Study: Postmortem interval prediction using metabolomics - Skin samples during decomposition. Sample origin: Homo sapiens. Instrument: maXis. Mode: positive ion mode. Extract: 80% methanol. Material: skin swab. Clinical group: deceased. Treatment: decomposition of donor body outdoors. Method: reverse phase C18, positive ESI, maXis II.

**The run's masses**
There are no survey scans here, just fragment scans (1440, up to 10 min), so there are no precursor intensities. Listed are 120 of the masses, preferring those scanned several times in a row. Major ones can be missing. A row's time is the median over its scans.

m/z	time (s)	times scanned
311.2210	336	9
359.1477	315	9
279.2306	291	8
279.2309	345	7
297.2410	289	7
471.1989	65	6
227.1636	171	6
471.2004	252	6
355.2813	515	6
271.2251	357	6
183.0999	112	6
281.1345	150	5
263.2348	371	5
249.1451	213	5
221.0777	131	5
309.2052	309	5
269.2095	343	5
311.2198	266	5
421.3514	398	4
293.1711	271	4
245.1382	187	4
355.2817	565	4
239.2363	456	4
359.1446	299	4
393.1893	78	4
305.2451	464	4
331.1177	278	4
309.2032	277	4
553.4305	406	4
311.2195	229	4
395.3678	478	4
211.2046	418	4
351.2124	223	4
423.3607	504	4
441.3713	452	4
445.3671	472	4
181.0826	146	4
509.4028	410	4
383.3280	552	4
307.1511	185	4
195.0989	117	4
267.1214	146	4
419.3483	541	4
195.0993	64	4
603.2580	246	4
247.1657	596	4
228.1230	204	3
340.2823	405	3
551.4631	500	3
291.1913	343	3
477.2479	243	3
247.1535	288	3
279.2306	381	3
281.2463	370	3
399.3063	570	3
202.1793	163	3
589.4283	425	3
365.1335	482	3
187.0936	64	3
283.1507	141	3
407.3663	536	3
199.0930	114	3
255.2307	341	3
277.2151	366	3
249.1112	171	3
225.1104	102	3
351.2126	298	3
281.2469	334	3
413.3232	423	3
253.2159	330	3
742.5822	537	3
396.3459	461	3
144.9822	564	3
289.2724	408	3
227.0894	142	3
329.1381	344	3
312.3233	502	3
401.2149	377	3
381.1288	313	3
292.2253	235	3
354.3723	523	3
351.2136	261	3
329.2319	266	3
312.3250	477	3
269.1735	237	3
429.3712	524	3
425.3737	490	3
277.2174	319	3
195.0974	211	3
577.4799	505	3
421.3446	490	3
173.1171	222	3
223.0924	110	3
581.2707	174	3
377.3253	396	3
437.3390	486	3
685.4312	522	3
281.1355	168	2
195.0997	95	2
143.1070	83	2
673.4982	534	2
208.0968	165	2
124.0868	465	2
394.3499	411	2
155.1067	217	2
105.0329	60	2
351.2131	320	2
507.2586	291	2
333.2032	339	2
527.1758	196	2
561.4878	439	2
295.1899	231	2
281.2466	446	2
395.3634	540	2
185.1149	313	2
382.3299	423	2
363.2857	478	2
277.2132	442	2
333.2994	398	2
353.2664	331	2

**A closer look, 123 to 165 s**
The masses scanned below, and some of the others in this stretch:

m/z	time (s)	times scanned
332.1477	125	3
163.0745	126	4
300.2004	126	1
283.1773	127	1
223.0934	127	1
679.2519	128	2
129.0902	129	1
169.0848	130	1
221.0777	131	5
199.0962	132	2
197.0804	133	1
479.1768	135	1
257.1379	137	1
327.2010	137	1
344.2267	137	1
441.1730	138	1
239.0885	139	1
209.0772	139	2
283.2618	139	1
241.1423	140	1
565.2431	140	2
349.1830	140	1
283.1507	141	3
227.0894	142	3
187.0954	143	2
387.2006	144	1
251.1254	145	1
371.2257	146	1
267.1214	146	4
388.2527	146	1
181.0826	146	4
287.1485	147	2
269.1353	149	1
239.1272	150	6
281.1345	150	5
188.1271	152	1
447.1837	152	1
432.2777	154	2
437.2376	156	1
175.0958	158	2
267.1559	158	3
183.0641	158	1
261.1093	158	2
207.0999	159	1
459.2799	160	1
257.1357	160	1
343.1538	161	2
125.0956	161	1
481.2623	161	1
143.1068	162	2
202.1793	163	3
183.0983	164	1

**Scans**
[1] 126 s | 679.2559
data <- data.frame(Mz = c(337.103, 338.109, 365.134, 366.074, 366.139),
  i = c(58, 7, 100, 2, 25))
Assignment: Ranked ion formulas (unconfirmed): C33H43O15+, score 0.46. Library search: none.

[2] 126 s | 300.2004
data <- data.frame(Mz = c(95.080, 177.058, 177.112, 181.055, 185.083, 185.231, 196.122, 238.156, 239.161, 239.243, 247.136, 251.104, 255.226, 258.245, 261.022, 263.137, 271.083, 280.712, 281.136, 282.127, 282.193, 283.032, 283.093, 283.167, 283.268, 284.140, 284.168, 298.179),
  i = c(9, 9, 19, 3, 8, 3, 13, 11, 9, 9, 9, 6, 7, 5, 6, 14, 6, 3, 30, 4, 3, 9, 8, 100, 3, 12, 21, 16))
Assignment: Composition C12H30NO7+; not identified further. A better scan would help confirm this. Some main peaks are unassigned, so the spectrum may be mixed.

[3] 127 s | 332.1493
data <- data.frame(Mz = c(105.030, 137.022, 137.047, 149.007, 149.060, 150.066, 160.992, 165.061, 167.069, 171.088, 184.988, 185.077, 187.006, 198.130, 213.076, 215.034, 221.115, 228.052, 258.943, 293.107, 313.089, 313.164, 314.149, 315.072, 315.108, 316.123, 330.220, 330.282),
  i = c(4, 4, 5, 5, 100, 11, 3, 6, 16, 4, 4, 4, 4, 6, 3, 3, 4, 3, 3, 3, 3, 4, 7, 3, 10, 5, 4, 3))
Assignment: Tentative composition C18H22NO5+. (p = 0.57).
Fragment ions:
  149.060: C9H9O2+
  167.069: C9H11O3+

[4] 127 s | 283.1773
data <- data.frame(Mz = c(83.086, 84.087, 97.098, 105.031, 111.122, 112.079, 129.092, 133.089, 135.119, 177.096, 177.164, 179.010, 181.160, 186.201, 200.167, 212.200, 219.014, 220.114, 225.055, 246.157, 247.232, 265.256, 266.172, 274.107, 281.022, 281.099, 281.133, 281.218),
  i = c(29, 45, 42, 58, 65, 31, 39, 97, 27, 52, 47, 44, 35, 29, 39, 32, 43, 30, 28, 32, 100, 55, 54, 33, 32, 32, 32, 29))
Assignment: Tentative composition C12H27O7+. A better scan would help confirm this. Some main peaks are unassigned, so the spectrum may be mixed.

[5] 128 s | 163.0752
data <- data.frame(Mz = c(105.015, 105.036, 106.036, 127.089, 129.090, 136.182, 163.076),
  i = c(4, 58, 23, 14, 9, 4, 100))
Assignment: Composition C10H11O2+; not identified further. A better scan would help confirm this.

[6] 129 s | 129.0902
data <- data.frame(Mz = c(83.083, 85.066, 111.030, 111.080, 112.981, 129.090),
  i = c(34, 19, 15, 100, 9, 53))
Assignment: Likely formula C7H12O2 ([M+H]+, ion C7H13O2+). (p = 0.90).
Candidates for C7H12O2 [M+H]+, with the chance of each:
  2-ethyl-2-methyloxolan-3-one, CCC1(C)OCCC1=O, p=0.09
  3,4-dimethyloxan-2-one, CC1CCOC(=O)C1C, p=0.06
  CC1CCC(=O)OC1C, p=0.06
  5-propyloxolan-2-one, CCCC1CCC(=O)O1, p=0.06
  other, p=0.73
Fragment ions:
  85.066: C5H9O+ loss of C2H4O
  111.080: C7H11O+ loss of H2O
  129.090: precursor

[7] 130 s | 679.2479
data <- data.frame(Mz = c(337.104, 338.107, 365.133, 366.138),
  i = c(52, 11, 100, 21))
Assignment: Tentative composition C35H35N8O5S+. A better scan would help confirm this. (p = 0.66).
Candidates for C35H34N8O5S [M+H]+, with the chance of each:
  [C-]#[N+]C(=Cc1cc2c(s1)-c1ccc(N(C)CCOC(=O)NCc3ccc(COc4nc(N)nc5nc[nH]c45)cc3)cc1C2(C)C)C(=O)OC, p=0.24
  COC(=O)C(C#N)=Cc1cc2c(s1)-c1ccc(N(C)CCOC(=O)NCc3ccc(COc4nc(N)nc5nc[nH]c45)cc3)cc1C2(C)C, p=0.07
  other, p=0.69

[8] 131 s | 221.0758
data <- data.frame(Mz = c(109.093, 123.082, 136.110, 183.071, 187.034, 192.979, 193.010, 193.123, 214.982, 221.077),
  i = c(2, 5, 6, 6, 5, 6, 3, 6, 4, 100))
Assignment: Composition C10H14NaO4+; not identified further. This ion alone may not settle the call.

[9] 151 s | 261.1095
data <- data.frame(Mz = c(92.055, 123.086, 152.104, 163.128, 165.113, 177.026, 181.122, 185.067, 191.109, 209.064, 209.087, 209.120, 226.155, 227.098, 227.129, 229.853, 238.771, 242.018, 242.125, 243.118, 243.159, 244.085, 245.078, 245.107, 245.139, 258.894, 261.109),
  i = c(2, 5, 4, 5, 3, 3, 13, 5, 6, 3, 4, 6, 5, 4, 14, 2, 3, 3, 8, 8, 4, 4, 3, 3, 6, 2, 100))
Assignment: Tentative composition C13H18NaO4+. This ion alone may not settle the call.

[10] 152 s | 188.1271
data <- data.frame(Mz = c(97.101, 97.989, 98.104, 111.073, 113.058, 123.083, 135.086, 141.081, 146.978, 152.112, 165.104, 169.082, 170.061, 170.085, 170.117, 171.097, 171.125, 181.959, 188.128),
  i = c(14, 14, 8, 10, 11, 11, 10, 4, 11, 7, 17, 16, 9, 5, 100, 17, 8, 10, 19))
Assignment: Likely formula C9H17NO3 ([M+H]+, ion C9H18NO3+).

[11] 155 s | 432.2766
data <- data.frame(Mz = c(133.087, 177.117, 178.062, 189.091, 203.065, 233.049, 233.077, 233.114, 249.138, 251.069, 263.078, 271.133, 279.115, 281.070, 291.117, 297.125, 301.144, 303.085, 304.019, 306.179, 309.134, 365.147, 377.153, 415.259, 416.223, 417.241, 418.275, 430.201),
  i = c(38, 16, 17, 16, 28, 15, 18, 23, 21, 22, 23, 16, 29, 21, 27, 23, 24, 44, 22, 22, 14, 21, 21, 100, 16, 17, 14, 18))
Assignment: Tentative composition C18H42NO10+. A better scan would help confirm this. Some main peaks are unassigned, so the spectrum may be mixed.

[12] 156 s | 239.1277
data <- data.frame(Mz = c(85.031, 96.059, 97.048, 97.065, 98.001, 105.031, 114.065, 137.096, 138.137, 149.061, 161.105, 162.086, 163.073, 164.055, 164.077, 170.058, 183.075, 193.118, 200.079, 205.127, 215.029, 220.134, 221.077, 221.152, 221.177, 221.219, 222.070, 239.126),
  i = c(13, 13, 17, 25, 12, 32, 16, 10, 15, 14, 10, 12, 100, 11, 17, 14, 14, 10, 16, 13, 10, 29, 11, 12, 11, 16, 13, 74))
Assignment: Composition C13H19O4+; not identified further. A better scan would help confirm this. Some main peaks are unassigned, so the spectrum may be mixed.

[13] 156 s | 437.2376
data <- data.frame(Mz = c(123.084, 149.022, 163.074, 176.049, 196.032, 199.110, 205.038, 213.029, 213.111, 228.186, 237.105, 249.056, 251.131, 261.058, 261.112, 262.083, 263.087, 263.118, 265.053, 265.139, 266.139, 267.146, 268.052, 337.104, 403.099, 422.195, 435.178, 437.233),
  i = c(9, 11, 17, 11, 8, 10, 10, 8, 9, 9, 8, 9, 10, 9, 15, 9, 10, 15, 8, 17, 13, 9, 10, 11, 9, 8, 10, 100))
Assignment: Tentative composition C18H38NaO10+. This ion alone may not settle the call.

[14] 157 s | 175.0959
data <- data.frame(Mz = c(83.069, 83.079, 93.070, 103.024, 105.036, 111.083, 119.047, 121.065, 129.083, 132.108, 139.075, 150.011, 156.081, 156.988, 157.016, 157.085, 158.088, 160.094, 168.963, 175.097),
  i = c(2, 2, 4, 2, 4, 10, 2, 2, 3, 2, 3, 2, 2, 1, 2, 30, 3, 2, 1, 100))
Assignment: Likely formula C8H14O4 ([M+H]+, ion C8H15O4+). (p = 0.88).
Candidates for C8H14O4 [M+H]+, with the chance of each:
  Suberic acid, O=C(O)CCCCCCC(=O)O, p=0.12
  2-[(2S,3R)-2-hydroxy-2-methyloxolan-3-yl]propanoic acid, CC(C(=O)O)C1CCOC1(C)O, p=0.09
  7-hydroxy-6-methyl-4-oxoheptanoic acid, CC(CO)CC(=O)CCC(=O)O, p=0.05
  other, p=0.74
Fragment ions:
  93.070: C7H9+
  121.065: C8H9O+ loss of 3 H2O
  139.075: C8H11O2+ loss of 2 H2O
  157.085: C8H13O3+ loss of H2O
  175.097: precursor

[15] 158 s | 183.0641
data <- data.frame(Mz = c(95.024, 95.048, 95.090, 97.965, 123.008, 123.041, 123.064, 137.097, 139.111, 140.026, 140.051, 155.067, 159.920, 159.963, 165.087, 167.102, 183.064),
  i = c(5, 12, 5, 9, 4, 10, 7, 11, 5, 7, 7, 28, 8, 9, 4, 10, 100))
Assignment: Likely formula C9H10O4 ([M+H]+, ion C9H11O4+).

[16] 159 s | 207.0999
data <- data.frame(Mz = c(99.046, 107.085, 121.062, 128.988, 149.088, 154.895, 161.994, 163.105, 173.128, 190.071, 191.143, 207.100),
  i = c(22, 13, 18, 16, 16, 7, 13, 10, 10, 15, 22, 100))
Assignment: Tentative composition C10H16NaO3+. A better scan would help confirm this.

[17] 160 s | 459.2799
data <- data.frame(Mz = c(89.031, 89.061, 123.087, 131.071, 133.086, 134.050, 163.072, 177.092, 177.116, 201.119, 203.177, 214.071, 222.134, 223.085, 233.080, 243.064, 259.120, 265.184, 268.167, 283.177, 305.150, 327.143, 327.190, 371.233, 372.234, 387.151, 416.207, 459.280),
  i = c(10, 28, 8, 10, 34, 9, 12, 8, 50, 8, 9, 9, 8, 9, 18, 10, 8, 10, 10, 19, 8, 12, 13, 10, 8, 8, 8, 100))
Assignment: Tentative composition C20H43O11+. A better scan would help confirm this.

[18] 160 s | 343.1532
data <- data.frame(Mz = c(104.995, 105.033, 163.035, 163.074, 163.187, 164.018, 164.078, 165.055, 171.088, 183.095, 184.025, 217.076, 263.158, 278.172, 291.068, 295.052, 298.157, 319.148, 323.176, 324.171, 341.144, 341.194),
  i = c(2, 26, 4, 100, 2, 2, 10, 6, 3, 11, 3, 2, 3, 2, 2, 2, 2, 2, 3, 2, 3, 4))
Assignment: Tentatively Di(propylene glycol) dibenzoate, CC(COCC(C)OC(=O)c1ccccc1)OC(=O)c1ccccc1 (C20H22O5, [M+H]+). A better scan would help confirm this. (p = 0.50).
Candidates for C20H22O5 [M+H]+, with the chance of each:
  Di(propylene glycol) dibenzoate, CC(COCC(C)OC(=O)c1ccccc1)OC(=O)c1ccccc1, p=0.50
  2-(2-benzoyloxypropoxy)propyl benzoate, CC(COC(=O)c1ccccc1)OCC(C)OC(=O)c1ccccc1, p=0.05
  other, p=0.45
Fragment ions:
  105.033: C7H5O+
  163.074: C10H11O2+
  165.055: C9H9O3+

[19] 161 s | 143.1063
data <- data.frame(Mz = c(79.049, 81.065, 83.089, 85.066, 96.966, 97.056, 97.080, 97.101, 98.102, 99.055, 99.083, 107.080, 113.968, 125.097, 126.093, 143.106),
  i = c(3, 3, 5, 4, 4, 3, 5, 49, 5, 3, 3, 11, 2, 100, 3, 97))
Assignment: Likely formula C8H14O2 ([M+H]+, ion C8H15O2+). A better scan would help confirm this. (p = 0.90).
Candidates for C8H14O2 [M+H]+, with the chance of each:
  CCCC1CCCC(=O)O1, p=0.20
  2-hydroxy-2,5,5-trimethylcyclopentan-1-one, CC1(C)CCC(C)(O)C1=O, p=0.04
  gamma-Octanolactone, CCCCC1CCC(=O)O1, p=0.03
  3,6-Octanedione, CCC(=O)CCC(=O)CC, p=0.03
  other, p=0.70
Fragment ions:
  97.101: C7H13+ loss of CH2O2
  125.097: C8H13O+ loss of H2O
  143.106: precursor

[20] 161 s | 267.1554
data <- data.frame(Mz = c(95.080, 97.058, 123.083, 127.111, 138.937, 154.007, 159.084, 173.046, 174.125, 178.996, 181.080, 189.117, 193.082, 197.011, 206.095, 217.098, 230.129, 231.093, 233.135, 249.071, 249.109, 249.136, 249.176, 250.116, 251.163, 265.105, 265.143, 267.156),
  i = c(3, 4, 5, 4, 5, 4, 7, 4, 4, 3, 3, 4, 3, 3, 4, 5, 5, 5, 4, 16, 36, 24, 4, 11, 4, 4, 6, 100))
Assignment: Tentative composition C15H23O4+. A better scan would help confirm this.

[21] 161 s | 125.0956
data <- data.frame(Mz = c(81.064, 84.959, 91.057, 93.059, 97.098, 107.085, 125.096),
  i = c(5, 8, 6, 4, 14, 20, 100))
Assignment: Composition C8H13O+; not identified further. A better scan would help confirm this.

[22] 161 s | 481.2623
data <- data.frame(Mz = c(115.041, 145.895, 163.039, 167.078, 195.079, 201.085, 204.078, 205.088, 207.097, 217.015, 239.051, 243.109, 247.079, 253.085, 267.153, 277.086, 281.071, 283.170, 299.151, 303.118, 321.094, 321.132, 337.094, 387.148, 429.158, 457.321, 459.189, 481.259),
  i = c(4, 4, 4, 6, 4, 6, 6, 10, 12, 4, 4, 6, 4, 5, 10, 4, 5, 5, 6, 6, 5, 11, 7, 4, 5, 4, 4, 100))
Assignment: Tentative composition C20H42NaO11+. This ion alone may not settle the call.

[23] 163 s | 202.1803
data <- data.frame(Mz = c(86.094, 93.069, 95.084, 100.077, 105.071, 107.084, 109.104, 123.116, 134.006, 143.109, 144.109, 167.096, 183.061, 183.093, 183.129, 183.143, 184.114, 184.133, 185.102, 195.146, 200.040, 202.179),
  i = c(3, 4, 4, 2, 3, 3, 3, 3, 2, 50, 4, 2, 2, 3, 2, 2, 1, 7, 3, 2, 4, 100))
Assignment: Composition C11H24NO2+; not identified further. A better scan would help confirm this.

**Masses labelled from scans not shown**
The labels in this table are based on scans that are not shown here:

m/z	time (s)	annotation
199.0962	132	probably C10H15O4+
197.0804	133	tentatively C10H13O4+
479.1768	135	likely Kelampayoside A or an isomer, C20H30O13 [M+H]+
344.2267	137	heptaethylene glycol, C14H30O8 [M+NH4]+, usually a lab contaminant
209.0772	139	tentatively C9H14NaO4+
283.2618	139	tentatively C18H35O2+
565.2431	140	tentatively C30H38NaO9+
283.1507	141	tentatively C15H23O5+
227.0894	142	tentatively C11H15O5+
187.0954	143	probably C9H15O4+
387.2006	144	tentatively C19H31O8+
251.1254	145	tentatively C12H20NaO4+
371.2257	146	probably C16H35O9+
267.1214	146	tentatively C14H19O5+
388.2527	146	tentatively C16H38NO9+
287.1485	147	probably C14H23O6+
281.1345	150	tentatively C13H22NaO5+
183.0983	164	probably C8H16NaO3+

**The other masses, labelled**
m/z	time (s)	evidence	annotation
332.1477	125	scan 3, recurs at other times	tentatively C18H22NO5+ (perhaps background, or a peak's tail)
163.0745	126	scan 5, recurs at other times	probably C10H11O2+ (perhaps background, or a peak's tail)
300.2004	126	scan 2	probably C12H30NO7+ (the spectrum may be mixed)
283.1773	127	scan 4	tentatively C12H27O7+ (the spectrum may be mixed)
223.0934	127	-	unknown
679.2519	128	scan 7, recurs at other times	tentatively C35H35N8O5S+ (perhaps background, or a peak's tail)
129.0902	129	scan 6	probably C7H12O2 [M+H]+
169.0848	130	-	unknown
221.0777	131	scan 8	probably C10H14NaO4+
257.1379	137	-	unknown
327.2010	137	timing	probably [M+H]+ of the molecule that gives 344.2267 (heptaethylene glycol), usually a lab contaminant
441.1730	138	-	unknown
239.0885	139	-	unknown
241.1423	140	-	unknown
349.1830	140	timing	probably [M+Na]+ of the molecule that gives 344.2267 (heptaethylene glycol), usually a lab contaminant
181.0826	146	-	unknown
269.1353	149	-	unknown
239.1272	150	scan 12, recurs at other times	probably C13H19O4+ (the spectrum may be mixed) (perhaps background, or a peak's tail)
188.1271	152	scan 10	probably C9H17NO3 [M+H]+
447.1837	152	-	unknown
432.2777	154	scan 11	tentatively C18H42NO10+ (the spectrum may be mixed)
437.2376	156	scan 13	tentatively C18H38NaO10+
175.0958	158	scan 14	probably C8H14O4 [M+H]+
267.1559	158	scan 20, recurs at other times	tentatively C15H23O4+ (perhaps background, or a peak's tail)
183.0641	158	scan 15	probably C9H10O4 [M+H]+
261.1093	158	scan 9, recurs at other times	tentatively C13H18NaO4+ (perhaps background, or a peak's tail)
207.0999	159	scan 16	tentatively C10H16NaO3+
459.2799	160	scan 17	tentatively C20H43O11+
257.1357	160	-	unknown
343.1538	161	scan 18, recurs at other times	tentatively Di(propylene glycol) dibenzoate, C20H22O5 [M+H]+, usually a lab contaminant (perhaps background, or a peak's tail)
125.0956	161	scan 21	probably C8H13O+
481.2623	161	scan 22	tentatively C20H42NaO11+
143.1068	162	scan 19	probably C8H14O2 [M+H]+
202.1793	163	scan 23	probably C11H24NO2+

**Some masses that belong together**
- At 137 s, 3 masses probably come from one molecule, heptaethylene glycol (C14H30O8), usually a lab contaminant: 344.2267 [M+NH4]+, 327.2010 [M+H]+ and 349.1830 [M+Na]+.